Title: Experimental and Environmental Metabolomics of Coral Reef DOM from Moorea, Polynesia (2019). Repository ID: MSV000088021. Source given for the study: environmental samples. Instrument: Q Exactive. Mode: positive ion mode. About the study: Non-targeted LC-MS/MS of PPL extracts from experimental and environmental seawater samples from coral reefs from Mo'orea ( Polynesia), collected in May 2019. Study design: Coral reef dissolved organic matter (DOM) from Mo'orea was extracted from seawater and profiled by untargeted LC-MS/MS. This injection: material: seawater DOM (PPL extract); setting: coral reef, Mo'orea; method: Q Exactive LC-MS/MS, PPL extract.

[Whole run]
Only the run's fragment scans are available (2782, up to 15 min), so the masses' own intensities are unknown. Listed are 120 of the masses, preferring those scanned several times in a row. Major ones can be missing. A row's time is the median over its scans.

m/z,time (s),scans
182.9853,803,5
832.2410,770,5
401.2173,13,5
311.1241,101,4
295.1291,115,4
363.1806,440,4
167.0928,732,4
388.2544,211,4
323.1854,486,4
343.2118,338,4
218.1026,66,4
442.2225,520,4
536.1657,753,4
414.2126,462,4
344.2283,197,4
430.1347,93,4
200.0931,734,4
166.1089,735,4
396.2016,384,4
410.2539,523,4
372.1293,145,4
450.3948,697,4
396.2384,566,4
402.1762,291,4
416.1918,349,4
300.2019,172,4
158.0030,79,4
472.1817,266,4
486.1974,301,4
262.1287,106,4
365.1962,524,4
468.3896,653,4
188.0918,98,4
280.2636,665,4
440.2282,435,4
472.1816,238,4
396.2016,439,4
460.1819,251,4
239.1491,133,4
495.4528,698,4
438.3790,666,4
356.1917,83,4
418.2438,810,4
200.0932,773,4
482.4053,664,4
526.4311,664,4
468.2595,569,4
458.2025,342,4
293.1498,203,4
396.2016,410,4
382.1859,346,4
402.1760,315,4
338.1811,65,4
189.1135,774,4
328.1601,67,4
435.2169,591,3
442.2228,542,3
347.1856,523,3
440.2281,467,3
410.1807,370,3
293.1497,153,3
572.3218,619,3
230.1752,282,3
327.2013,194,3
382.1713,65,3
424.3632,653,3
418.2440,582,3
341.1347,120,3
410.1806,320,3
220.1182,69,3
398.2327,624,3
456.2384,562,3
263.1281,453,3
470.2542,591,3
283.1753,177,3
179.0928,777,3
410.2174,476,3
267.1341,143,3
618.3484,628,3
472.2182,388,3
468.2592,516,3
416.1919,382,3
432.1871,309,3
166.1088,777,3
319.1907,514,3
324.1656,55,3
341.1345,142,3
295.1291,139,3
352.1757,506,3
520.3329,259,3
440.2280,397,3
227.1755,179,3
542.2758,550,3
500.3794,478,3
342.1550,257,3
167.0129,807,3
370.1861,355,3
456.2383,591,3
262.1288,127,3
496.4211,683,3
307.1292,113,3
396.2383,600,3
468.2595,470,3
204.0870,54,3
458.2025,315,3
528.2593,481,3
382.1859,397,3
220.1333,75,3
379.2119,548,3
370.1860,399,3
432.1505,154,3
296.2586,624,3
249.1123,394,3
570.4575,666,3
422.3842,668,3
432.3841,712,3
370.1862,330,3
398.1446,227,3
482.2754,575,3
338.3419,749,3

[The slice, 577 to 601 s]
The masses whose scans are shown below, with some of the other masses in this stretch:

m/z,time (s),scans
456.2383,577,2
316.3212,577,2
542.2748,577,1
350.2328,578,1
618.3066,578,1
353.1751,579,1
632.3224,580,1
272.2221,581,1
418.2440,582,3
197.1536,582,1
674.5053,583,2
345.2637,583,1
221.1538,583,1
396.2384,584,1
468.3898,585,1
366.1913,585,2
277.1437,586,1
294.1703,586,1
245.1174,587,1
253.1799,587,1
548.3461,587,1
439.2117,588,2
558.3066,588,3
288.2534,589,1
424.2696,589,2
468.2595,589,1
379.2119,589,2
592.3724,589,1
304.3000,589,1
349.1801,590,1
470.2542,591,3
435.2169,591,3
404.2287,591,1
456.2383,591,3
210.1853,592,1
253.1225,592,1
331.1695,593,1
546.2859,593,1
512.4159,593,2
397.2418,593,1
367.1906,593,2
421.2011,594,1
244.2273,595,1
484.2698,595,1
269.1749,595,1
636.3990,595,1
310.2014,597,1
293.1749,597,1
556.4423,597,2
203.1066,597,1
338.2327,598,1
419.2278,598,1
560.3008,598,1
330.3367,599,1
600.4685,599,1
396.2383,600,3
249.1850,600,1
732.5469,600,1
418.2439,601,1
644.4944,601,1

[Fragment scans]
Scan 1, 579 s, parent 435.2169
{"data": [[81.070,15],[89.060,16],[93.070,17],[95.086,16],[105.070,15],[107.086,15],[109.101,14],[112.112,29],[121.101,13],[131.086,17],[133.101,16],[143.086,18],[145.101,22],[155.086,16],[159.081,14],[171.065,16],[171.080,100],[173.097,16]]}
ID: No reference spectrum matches. No formula scored well. Small ions: 171.080 C12H11O+, 171.065 C8H11O4+, 155.086 C12H11+, 145.101 C11H13+, 143.086 C11H11+, 133.101 C10H13+, 131.086 C10H11+, 121.101 C9H13+, 112.112 C7H14N+, 109.101 C8H13+, 107.086 C8H11+, 105.070 C8H9+, 95.086 C7H11+, 93.070 C7H9+, 89.060 C4H9O2+, 81.070 C6H9+. Commonly read as 89.060 (polyethylene glycol unit), though other structures fit.

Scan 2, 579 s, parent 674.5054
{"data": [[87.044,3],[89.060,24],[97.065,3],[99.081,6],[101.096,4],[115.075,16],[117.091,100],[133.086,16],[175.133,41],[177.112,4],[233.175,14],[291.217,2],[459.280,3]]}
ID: [M+NH4]+ of C33H68O12; best candidate, uncertain: PPG (11), CC(O)COC(C)COC(C)COC(C)COC(C)COC(C)COC(C)COC(C)COC(C)COC(C)COC(C)CO.
Possible structures for C33H68O12 [M+NH4]+ (probability): PPG (11), CC(O)COC(C)COC(C)COC(C)COC(C)COC(C)COC(C)COC(C)COC(C)COC(C)COC(C)CO (69%); other (31%)
Peak formulas, by exact mass: m/z 89.060 C4H9O2+; m/z 99.081 C6H11O+; m/z 101.096 C6H13O+; m/z 115.075 C6H11O2+; m/z 117.091 C6H13O2+; m/z 133.086 C6H13O3+; m/z 175.133 C9H19O3+; m/z 177.112 C8H17O4+; m/z 233.175 C12H25O4+

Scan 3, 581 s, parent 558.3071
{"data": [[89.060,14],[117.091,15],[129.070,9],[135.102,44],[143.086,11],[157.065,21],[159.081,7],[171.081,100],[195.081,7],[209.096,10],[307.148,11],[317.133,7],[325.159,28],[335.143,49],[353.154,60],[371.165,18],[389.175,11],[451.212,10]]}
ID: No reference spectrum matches. No formula scored well. Small ions: 143.086 C11H11+, 135.102 C6H15O3+, 129.070 C10H9+, 117.091 C6H13O2+, 89.060 C4H9O2+.

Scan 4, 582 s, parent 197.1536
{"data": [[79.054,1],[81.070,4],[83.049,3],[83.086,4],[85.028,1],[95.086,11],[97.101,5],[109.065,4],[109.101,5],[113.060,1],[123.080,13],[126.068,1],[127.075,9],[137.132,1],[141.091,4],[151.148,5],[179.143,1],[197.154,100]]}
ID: C12H21O2+; most likely C12H20O2 as [M+H]+. No structure assigned.
Possible structures for C12H20O2 [M+H]+ (probability): 3,4,5-Trimethyl-5-pentyl-5H-furan-2-one, CCCCCC1(C)OC(=O)C(C)=C1C (9%); 2-hexyl-2,5-dimethylfuran-3-one, CCCCCCC1(C)OC(C)=CC1=O (4%); 4-hexyl-5,5-dimethylfuran-2-one, CCCCCCC1=CC(=O)OC1(C)C (3%); other (84%)
Peak formulas, by exact mass: m/z 79.054 C6H7+; m/z 81.070 C6H9+; m/z 83.049 C5H7O+; m/z 83.086 C6H11+; m/z 85.028 C4H5O2+; m/z 95.086 C7H11+; m/z 97.101 C7H13+; m/z 109.065 C7H9O+; m/z 109.101 C8H13+; m/z 113.060 C6H9O2+; m/z 123.080 C8H11O+; m/z 127.075 C7H11O2+; m/z 137.132 C10H17+; m/z 141.091 C8H13O2+; m/z 151.148 C11H19+; m/z 179.143 C12H19O+; m/z 197.154 C12H21O2+ precursor

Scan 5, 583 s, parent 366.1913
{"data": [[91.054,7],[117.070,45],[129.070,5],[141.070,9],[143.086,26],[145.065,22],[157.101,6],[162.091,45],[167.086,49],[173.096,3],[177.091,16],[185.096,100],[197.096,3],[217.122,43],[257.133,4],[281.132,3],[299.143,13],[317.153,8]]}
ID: Best ion formula, uncertain: C19H28NO6+.
Peak formulas, by exact mass: m/z 91.054 C7H7+; m/z 117.070 C9H9+; m/z 129.070 C10H9+; m/z 141.070 C11H9+; m/z 143.086 C11H11+; m/z 145.065 C10H9O+; m/z 157.101 C12H13+; m/z 162.091 C10H12NO+; m/z 167.086 C13H11+; m/z 177.091 C11H13O2+; m/z 185.096 C13H13O+; m/z 217.122 C14H17O2+

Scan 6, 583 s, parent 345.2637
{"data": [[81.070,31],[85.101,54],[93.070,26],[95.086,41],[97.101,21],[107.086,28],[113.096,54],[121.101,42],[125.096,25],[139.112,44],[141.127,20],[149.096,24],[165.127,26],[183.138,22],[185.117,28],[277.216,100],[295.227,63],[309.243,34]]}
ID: Tentatively the lipid FA 18:1;O3 methyl ester (C19H36O5, [M+H]+).
Peak formulas, by exact mass: m/z 81.070 C6H9+; m/z 85.101 C6H13+; m/z 93.070 C7H9+; m/z 95.086 C7H11+; m/z 97.101 C7H13+; m/z 107.086 C8H11+; m/z 113.096 C7H13O+; m/z 121.101 C9H13+; m/z 125.096 C8H13O+; m/z 139.112 C9H15O+; m/z 141.127 C9H17O+; m/z 149.096 C10H13O+; m/z 165.127 C11H17O+; m/z 183.138 C11H19O2+; m/z 185.117 C10H17O3+; m/z 277.216 C18H29O2+; m/z 295.227 C18H31O3+; m/z 309.243 C19H33O3+

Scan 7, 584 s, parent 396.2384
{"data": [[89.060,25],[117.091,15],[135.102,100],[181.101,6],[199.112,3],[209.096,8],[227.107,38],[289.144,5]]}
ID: C21H34NO6+; most likely C21H30O6 as [M+NH4]+. No structure assigned.
Peak formulas, by exact mass: m/z 117.091 C6H13O2+; m/z 135.102 C6H15O3+; m/z 181.101 C14H13+; m/z 209.096 C15H13O+

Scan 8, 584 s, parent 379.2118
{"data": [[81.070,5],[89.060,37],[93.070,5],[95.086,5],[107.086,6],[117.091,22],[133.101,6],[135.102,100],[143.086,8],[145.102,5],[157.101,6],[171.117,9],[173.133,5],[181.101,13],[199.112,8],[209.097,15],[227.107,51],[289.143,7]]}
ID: C21H31O6+; most likely C21H30O6 as [M+H]+. No structure assigned.
Peak formulas, by exact mass: m/z 81.070 C6H9+; m/z 93.070 C7H9+; m/z 95.086 C7H11+; m/z 107.086 C8H11+; m/z 117.091 C6H13O2+; m/z 133.101 C10H13+; m/z 135.102 C6H15O3+; m/z 143.086 C11H11+; m/z 145.102 C11H13+; m/z 157.101 C12H13+; m/z 171.117 C13H15+; m/z 173.133 C13H17+; m/z 181.101 C14H13+; m/z 199.112 C14H15O+; m/z 289.143 C17H21O4+

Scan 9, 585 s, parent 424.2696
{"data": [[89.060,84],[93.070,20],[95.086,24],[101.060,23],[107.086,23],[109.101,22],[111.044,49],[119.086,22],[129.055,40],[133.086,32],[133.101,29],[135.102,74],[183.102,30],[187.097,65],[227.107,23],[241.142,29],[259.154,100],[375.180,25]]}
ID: C23H38NO6+; most likely C23H34O6 as [M+NH4]+. No structure assigned.
Peak formulas, by exact mass: m/z 93.070 C7H9+; m/z 95.086 C7H11+; m/z 101.060 C5H9O2+; m/z 107.086 C8H11+; m/z 109.101 C8H13+; m/z 111.044 C6H7O2+; m/z 119.086 C9H11+; m/z 129.055 C6H9O3+; m/z 133.101 C10H13+; m/z 135.102 C6H15O3+; m/z 183.102 C10H15O3+; m/z 187.097 C9H15O4+; m/z 227.107 C15H15O2+; m/z 259.154 C13H23O5+

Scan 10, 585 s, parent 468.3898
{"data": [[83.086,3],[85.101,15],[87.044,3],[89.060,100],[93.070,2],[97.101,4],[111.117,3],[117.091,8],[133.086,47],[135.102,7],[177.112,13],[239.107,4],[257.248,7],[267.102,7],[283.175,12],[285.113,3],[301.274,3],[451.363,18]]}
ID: C24H54NO7+; most likely C24H50O7 as [M+NH4]+. No structure assigned.
Possible structures for C24H50O7 [M+NH4]+ (probability): Hexaethylene glycol monododecyl ether, CCCCCCCCCCCCOCCOCCOCCOCCOCCOCCO (38%); CCCCCCCCCCC(C)OCCOCCOCCOCCOCCOCCO (in silico) (5%); other (57%)
Peak formulas, by exact mass: m/z 85.101 C6H13+; m/z 97.101 C7H13+; m/z 117.091 C6H13O2+; m/z 135.102 C6H15O3+; m/z 257.248 C16H33O2+; m/z 283.175 C12H27O7+; m/z 451.363 C24H51O7+

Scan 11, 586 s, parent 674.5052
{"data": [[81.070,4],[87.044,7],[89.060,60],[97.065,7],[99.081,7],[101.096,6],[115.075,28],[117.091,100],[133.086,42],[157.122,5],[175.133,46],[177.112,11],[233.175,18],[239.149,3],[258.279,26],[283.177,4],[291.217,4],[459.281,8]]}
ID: Best ion formula, uncertain: C33H72NO12+.
Peak formulas, by exact mass: m/z 81.070 C6H9+; m/z 87.044 C4H7O2+; m/z 89.060 C4H9O2+; m/z 97.065 C6H9O+; m/z 99.081 C6H11O+; m/z 101.096 C6H13O+; m/z 115.075 C6H11O2+; m/z 117.091 C6H13O2+; m/z 133.086 C6H13O3+; m/z 157.122 C9H17O2+; m/z 175.133 C9H19O3+; m/z 177.112 C8H17O4+; m/z 233.175 C12H25O4+; m/z 258.279 C16H36NO+; m/z 459.281 C20H43O11+

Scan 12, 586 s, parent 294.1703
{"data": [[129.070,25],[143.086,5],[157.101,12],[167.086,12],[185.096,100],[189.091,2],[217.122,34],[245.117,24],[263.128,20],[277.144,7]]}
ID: The ion is C16H24NO4+.
Peak formulas, by exact mass: m/z 129.070 C10H9+; m/z 143.086 C11H11+; m/z 157.101 C12H13+; m/z 167.086 C13H11+; m/z 185.096 C13H13O+; m/z 217.122 C14H17O2+; m/z 245.117 C15H17O3+; m/z 263.128 C15H19O4+; m/z 277.144 C16H21O4+

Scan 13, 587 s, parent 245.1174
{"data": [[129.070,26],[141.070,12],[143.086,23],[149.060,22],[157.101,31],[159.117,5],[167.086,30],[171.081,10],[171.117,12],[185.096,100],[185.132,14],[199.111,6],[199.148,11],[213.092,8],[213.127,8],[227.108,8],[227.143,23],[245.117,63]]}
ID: The ion is C15H17O3+.
Peak formulas, by exact mass: m/z 129.070 C10H9+; m/z 141.070 C11H9+; m/z 143.086 C11H11+; m/z 149.060 C9H9O2+; m/z 157.101 C12H13+; m/z 159.117 C12H15+; m/z 167.086 C13H11+; m/z 171.081 C12H11O+; m/z 171.117 C13H15+; m/z 185.096 C13H13O+; m/z 199.111 C14H15O+; m/z 213.092 C14H13O2+; m/z 245.117 C15H17O3+ precursor

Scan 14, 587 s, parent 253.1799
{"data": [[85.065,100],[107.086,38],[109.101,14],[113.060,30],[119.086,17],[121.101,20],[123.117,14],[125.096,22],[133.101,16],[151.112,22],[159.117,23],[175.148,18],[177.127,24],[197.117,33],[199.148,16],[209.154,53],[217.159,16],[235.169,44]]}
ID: C15H25O3+; most likely C15H24O3 as [M+H]+. No structure assigned.
Peak formulas, by exact mass: m/z 85.065 C5H9O+; m/z 107.086 C8H11+; m/z 109.101 C8H13+; m/z 113.060 C6H9O2+; m/z 119.086 C9H11+; m/z 121.101 C9H13+; m/z 123.117 C9H15+; m/z 125.096 C8H13O+; m/z 133.101 C10H13+; m/z 151.112 C10H15O+; m/z 159.117 C12H15+; m/z 175.148 C13H19+; m/z 177.127 C12H17O+; m/z 197.117 C11H17O3+; m/z 199.148 C15H19+; m/z 209.154 C13H21O2+; m/z 217.159 C15H21O+; m/z 235.169 C15H23O2+

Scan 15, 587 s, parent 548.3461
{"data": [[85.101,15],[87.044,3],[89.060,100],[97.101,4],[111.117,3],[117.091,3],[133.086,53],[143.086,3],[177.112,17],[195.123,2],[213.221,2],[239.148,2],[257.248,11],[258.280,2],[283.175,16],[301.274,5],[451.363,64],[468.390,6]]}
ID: [M+NH4]+ of C24H50O10S; a weak lead is CCCCCCCCCCCCOCCOCCOCCOCCOCCOCCOS(=O)(=O)O or something close to it.
Peak formulas, by exact mass: m/z 85.101 C6H13+; m/z 89.060 C4H9O2+; m/z 133.086 C6H13O3+; m/z 177.112 C8H17O4+; m/z 257.248 C16H33O2+; m/z 283.175 C12H27O7+; m/z 301.274 C18H37O3+; m/z 451.363 C24H51O7+

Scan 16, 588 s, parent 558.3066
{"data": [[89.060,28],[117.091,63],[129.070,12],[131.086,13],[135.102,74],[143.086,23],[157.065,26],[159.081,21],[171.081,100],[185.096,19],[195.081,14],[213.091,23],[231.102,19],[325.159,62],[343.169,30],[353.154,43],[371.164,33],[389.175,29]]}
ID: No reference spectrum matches. No formula scored well. Small ions: 143.086 C11H11+, 135.102 C6H15O3+, 131.086 C10H11+, 129.070 C10H9+, 117.091 C6H13O2+, 89.060 C4H9O2+. Commonly read as 89.060 (polyethylene glycol unit), though other structures fit.

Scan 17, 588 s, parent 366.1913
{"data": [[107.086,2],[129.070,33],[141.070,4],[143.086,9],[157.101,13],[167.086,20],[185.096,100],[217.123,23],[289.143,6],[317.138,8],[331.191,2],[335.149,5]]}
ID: The ion is C19H28NO6+.
Peak formulas, by exact mass: m/z 129.070 C10H9+; m/z 143.086 C11H11+; m/z 157.101 C12H13+; m/z 167.086 C13H11+; m/z 185.096 C13H13O+; m/z 217.123 C14H17O2+; m/z 289.143 C17H21O4+; m/z 317.138 C18H21O5+; m/z 335.149 C18H23O6+

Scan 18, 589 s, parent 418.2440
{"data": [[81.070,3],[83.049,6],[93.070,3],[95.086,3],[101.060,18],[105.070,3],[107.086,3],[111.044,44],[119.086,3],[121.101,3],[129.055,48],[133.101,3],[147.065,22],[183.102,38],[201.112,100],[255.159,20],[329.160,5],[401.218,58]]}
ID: The ion is C20H36NO8+.
Peak formulas, by exact mass: m/z 83.049 C5H7O+; m/z 101.060 C5H9O2+; m/z 111.044 C6H7O2+; m/z 129.055 C6H9O3+; m/z 147.065 C6H11O4+; m/z 183.102 C10H15O3+; m/z 201.112 C10H17O4+; m/z 255.159 C14H23O4+; m/z 329.160 C16H25O7+; m/z 401.218 C20H33O8+

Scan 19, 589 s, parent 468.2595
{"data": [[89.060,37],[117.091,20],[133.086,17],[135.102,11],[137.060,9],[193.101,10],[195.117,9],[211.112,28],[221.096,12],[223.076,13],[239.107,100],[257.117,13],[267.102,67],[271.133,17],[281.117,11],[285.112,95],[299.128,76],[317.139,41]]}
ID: C24H38NO8+; most likely C24H34O8 as [M+NH4]+. No structure assigned. Much of the strong signal is not assigned to this ion.

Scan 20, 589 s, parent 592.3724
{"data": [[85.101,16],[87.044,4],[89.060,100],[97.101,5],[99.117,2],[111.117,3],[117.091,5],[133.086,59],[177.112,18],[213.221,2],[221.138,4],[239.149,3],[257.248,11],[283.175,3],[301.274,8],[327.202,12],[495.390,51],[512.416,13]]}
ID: [M+NH4]+ of C26H54O11S; a weak lead is CCCCCCCCCCCCOCCOCCOCCOCCOCCOCCOCCOS(=O)(=O)O or something close to it.
Peak formulas, by exact mass: m/z 85.101 C6H13+; m/z 89.060 C4H9O2+; m/z 97.101 C7H13+; m/z 117.091 C6H13O2+; m/z 133.086 C6H13O3+; m/z 177.112 C8H17O4+; m/z 257.248 C16H33O2+; m/z 301.274 C18H37O3+; m/z 327.202 C14H31O8+; m/z 495.390 C26H55O8+

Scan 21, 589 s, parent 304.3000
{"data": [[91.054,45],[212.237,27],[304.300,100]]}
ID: [M]+ of C21H38N: Benzododecinium, CCCCCCCCCCCC[N+](C)(C)Cc1ccccc1, or an isomer much like it. Class: Benzene and substituted derivatives.
Peak formulas, by exact mass: m/z 91.054 C7H7+; m/z 212.237 C14H30N+; m/z 304.300 C21H38N+ precursor

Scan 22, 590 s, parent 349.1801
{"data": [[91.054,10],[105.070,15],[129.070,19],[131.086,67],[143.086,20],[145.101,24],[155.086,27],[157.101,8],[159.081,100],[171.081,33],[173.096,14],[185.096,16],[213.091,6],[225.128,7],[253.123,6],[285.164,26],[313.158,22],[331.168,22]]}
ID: The ion is C23H25O3+.
Peak formulas, by exact mass: m/z 91.054 C7H7+; m/z 105.070 C8H9+; m/z 129.070 C10H9+; m/z 131.086 C10H11+; m/z 143.086 C11H11+; m/z 145.101 C11H13+; m/z 155.086 C12H11+; m/z 157.101 C12H13+; m/z 159.081 C11H11O+; m/z 171.081 C12H11O+; m/z 173.096 C12H13O+; m/z 185.096 C13H13O+; m/z 213.091 C14H13O2+; m/z 225.128 C16H17O+; m/z 253.123 C17H17O2+; m/z 285.164 C22H21+; m/z 313.158 C23H21O+

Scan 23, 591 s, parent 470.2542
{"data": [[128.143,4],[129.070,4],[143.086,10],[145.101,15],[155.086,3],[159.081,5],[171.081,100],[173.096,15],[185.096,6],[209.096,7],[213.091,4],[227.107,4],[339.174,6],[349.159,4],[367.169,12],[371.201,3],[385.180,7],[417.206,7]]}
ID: C27H36NO6+; most likely C27H32O6 as [M+NH4]+. No structure assigned.
Peak formulas, by exact mass: m/z 129.070 C10H9+; m/z 143.086 C11H11+; m/z 145.101 C11H13+; m/z 159.081 C11H11O+; m/z 171.081 C12H11O+; m/z 173.096 C12H13O+; m/z 185.096 C13H13O+; m/z 209.096 C15H13O+; m/z 339.174 C25H23O+; m/z 367.169 C26H23O2+; m/z 385.180 C26H25O3+; m/z 417.206 C27H29O4+

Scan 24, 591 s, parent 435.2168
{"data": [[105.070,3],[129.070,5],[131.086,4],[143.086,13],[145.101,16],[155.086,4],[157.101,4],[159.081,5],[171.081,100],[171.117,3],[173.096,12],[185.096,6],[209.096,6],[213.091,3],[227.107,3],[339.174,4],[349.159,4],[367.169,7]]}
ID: Elutes with scan 23, and the two masses fit one molecule, C27H32O6, as [M+NH4]+ there and [M+H-H2O]+ here. The ion is then C27H31O5+.
Peak formulas, by exact mass: m/z 129.070 C10H9+; m/z 131.086 C10H11+; m/z 143.086 C11H11+; m/z 145.101 C11H13+; m/z 159.081 C11H11O+; m/z 171.081 C12H11O+; m/z 173.096 C12H13O+; m/z 185.096 C13H13O+; m/z 209.096 C15H13O+; m/z 367.169 C26H23O2+

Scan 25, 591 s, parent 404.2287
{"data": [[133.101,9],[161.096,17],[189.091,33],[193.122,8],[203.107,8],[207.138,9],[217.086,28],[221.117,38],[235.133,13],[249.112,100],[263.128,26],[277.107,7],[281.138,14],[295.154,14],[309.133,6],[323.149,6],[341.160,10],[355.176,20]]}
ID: C19H34NO8+; most likely C19H30O8 as [M+NH4]+. No structure assigned.
Peak formulas, by exact mass: m/z 133.101 C10H13+; m/z 161.096 C11H13O+; m/z 189.091 C12H13O2+; m/z 193.122 C12H17O2+; m/z 203.107 C13H15O2+; m/z 207.138 C13H19O2+; m/z 217.086 C13H13O3+; m/z 221.117 C13H17O3+; m/z 295.154 C16H23O5+; m/z 309.133 C16H21O6+; m/z 323.149 C17H23O6+; m/z 341.160 C17H25O7+; m/z 355.176 C18H27O7+

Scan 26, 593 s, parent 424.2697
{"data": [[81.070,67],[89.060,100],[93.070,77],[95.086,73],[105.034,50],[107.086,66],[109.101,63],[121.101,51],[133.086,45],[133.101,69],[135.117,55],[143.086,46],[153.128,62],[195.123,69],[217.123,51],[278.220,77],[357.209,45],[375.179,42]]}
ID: C23H38NO6+; most likely C23H34O6 as [M+NH4]+. No structure assigned.
Peak formulas, by exact mass: m/z 81.070 C6H9+; m/z 93.070 C7H9+; m/z 95.086 C7H11+; m/z 105.034 C7H5O+; m/z 107.086 C8H11+; m/z 109.101 C8H13+; m/z 121.101 C9H13+; m/z 133.101 C10H13+; m/z 135.117 C10H15+; m/z 143.086 C11H11+; m/z 153.128 C10H17O+; m/z 195.123 C8H19O5+; m/z 217.123 C14H17O2+

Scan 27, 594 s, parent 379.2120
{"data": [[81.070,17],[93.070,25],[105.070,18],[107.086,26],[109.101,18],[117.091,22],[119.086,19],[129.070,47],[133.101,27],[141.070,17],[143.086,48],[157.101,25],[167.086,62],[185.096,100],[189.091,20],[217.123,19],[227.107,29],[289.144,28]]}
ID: C21H31O6+; most likely C21H30O6 as [M+H]+. No structure assigned.
Peak formulas, by exact mass: m/z 81.070 C6H9+; m/z 93.070 C7H9+; m/z 105.070 C8H9+; m/z 107.086 C8H11+; m/z 109.101 C8H13+; m/z 117.091 C6H13O2+; m/z 119.086 C9H11+; m/z 129.070 C10H9+; m/z 133.101 C10H13+; m/z 141.070 C11H9+; m/z 143.086 C11H11+; m/z 157.101 C12H13+; m/z 167.086 C13H11+; m/z 185.096 C13H13O+; m/z 189.091 C12H13O2+; m/z 217.123 C14H17O2+; m/z 289.144 C17H21O4+

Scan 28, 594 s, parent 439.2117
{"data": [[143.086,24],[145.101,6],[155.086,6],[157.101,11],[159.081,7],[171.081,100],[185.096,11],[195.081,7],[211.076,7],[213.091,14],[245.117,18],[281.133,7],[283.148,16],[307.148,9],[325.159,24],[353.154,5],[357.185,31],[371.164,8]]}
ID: C26H31O6+; most likely C26H30O6 as [M+H]+. No structure assigned.
Peak formulas, by exact mass: m/z 143.086 C11H11+; m/z 145.101 C11H13+; m/z 155.086 C12H11+; m/z 157.101 C12H13+; m/z 159.081 C11H11O+; m/z 171.081 C12H11O+; m/z 185.096 C13H13O+; m/z 195.081 C14H11O+; m/z 211.076 C14H11O2+; m/z 213.091 C14H13O2+; m/z 245.117 C15H17O3+; m/z 307.148 C24H19+; m/z 325.159 C24H21O+; m/z 353.154 C25H21O2+; m/z 357.185 C25H25O2+; m/z 371.164 C25H23O3+

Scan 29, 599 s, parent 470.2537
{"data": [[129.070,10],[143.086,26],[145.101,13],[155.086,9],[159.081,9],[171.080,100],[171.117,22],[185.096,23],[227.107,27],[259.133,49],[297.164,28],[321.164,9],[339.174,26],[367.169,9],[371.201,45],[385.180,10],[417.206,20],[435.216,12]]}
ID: C27H36NO6+; most likely C27H32O6 as [M+NH4]+. No structure assigned.
Peak formulas, by exact mass: m/z 129.070 C10H9+; m/z 143.086 C11H11+; m/z 145.101 C11H13+; m/z 155.086 C12H11+; m/z 159.081 C11H11O+; m/z 171.080 C12H11O+; m/z 171.117 C13H15+; m/z 185.096 C13H13O+; m/z 227.107 C15H15O2+; m/z 259.133 C16H19O3+; m/z 321.164 C25H21+; m/z 339.174 C25H23O+; m/z 367.169 C26H23O2+; m/z 371.201 C26H27O2+; m/z 385.180 C26H25O3+; m/z 417.206 C27H29O4+; m/z 435.216 C27H31O5+

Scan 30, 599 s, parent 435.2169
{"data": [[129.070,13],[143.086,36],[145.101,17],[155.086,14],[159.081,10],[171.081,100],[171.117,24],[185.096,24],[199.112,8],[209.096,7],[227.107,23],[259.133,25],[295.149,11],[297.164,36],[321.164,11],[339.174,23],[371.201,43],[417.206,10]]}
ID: Elutes with scan 23, and together they fit one molecule, C27H32O6, as [M+NH4]+ there and [M+H-H2O]+ here. The ion is then C27H31O5+.
Peak formulas, by exact mass: m/z 129.070 C10H9+; m/z 143.086 C11H11+; m/z 145.101 C11H13+; m/z 155.086 C12H11+; m/z 159.081 C11H11O+; m/z 171.081 C12H11O+; m/z 171.117 C13H15+; m/z 185.096 C13H13O+; m/z 199.112 C14H15O+; m/z 209.096 C15H13O+; m/z 227.107 C15H15O2+; m/z 259.133 C16H19O3+; m/z 297.164 C23H21+; m/z 321.164 C25H21+; m/z 339.174 C25H23O+; m/z 371.201 C26H27O2+; m/z 417.206 C27H29O4+

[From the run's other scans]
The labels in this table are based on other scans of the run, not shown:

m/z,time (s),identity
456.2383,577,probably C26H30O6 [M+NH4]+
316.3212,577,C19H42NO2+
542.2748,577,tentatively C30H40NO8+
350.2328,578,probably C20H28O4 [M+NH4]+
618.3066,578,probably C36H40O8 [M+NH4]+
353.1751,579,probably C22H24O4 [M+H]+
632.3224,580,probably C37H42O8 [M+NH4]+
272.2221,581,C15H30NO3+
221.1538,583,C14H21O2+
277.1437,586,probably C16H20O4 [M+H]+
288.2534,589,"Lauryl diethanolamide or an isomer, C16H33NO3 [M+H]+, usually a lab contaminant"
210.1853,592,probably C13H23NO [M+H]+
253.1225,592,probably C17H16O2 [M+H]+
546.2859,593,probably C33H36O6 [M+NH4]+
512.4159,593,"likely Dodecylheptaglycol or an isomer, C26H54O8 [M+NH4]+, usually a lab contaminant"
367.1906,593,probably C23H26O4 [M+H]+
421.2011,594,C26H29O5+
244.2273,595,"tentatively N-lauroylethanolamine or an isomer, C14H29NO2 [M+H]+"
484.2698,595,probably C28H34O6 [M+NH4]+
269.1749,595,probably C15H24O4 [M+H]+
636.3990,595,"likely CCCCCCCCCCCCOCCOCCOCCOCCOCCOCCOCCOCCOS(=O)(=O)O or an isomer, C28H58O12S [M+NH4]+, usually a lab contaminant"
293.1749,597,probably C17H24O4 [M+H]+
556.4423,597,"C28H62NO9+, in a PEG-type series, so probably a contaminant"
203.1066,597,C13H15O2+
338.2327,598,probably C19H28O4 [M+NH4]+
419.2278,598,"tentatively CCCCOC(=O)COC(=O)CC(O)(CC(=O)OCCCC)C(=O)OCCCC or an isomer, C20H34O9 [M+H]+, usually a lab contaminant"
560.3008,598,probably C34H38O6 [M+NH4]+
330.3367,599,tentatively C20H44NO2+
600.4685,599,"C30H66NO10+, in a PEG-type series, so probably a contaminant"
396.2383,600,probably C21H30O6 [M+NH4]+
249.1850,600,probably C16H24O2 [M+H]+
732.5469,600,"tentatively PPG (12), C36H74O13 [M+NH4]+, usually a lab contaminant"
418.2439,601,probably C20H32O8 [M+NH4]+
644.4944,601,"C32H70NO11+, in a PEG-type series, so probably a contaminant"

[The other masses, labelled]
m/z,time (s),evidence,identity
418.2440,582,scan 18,C20H36NO8+
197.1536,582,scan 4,probably C12H20O2 [M+H]+
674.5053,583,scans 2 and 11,"tentatively PPG (11), C33H68O12 [M+NH4]+, usually a lab contaminant"
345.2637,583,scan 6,"tentatively FA 18:1;O3 methyl ester, C19H36O5 [M+H]+"
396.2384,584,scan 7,probably C21H30O6 [M+NH4]+
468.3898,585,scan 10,"probably C24H50O7 [M+NH4]+, in a PEG-type series, so probably a contaminant"
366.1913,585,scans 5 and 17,tentatively C19H28NO6+
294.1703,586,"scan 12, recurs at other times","C16H24NO4+ (perhaps background, or a peak's tail)"
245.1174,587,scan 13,C15H17O3+
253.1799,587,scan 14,probably C15H24O3 [M+H]+
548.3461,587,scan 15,"tentatively CCCCCCCCCCCCOCCOCCOCCOCCOCCOCCOS(=O)(=O)O or an isomer, C24H50O10S [M+NH4]+, usually a lab contaminant"
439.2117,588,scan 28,probably C26H30O6 [M+H]+
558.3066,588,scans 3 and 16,unassigned
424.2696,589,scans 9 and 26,probably C23H34O6 [M+NH4]+
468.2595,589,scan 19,probably C24H34O8 [M+NH4]+ (the spectrum may be mixed)
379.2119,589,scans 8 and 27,probably C21H30O6 [M+H]+
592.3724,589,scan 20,"tentatively CCCCCCCCCCCCOCCOCCOCCOCCOCCOCCOCCOS(=O)(=O)O or an isomer, C26H54O11S [M+NH4]+, usually a lab contaminant"
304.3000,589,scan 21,"Benzododecinium or an isomer, C21H38N [M]+, usually a lab contaminant"
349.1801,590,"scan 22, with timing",probably [M+H-H2O]+ of the molecule that gives 367.1906 (C23H26O4)
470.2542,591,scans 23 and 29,probably C27H32O6 [M+NH4]+
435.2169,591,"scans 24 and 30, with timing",probably [M+H-H2O]+ of the molecule that gives 470.2542 (C27H32O6)
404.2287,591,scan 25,probably C19H30O8 [M+NH4]+
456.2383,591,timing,probably [M+NH4]+ of the molecule that gives 439.2117 (C26H30O6)
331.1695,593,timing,probably [M+H-2H2O]+ of the molecule that gives 367.1906 (C23H26O4)
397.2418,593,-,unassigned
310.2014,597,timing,probably [M+NH4]+ of the molecule that gives 293.1749 (C17H24O4)

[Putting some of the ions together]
- At 588 s, 2 masses probably come from one molecule, C26H30O6: 439.2117 [M+H]+ and 456.2383 [M+NH4]+.
- At 591 s, 2 masses probably come from one molecule, C27H32O6: 470.2542 [M+NH4]+ and 435.2169 [M+H-H2O]+.
- At 593 s, 3 masses probably come from one molecule, C23H26O4: 367.1906 [M+H]+, 349.1801 [M+H-H2O]+ and 331.1695 [M+H-2H2O]+.
- At 597 s, 2 masses probably come from one molecule, C17H24O4: 293.1749 [M+H]+ and 310.2014 [M+NH4]+.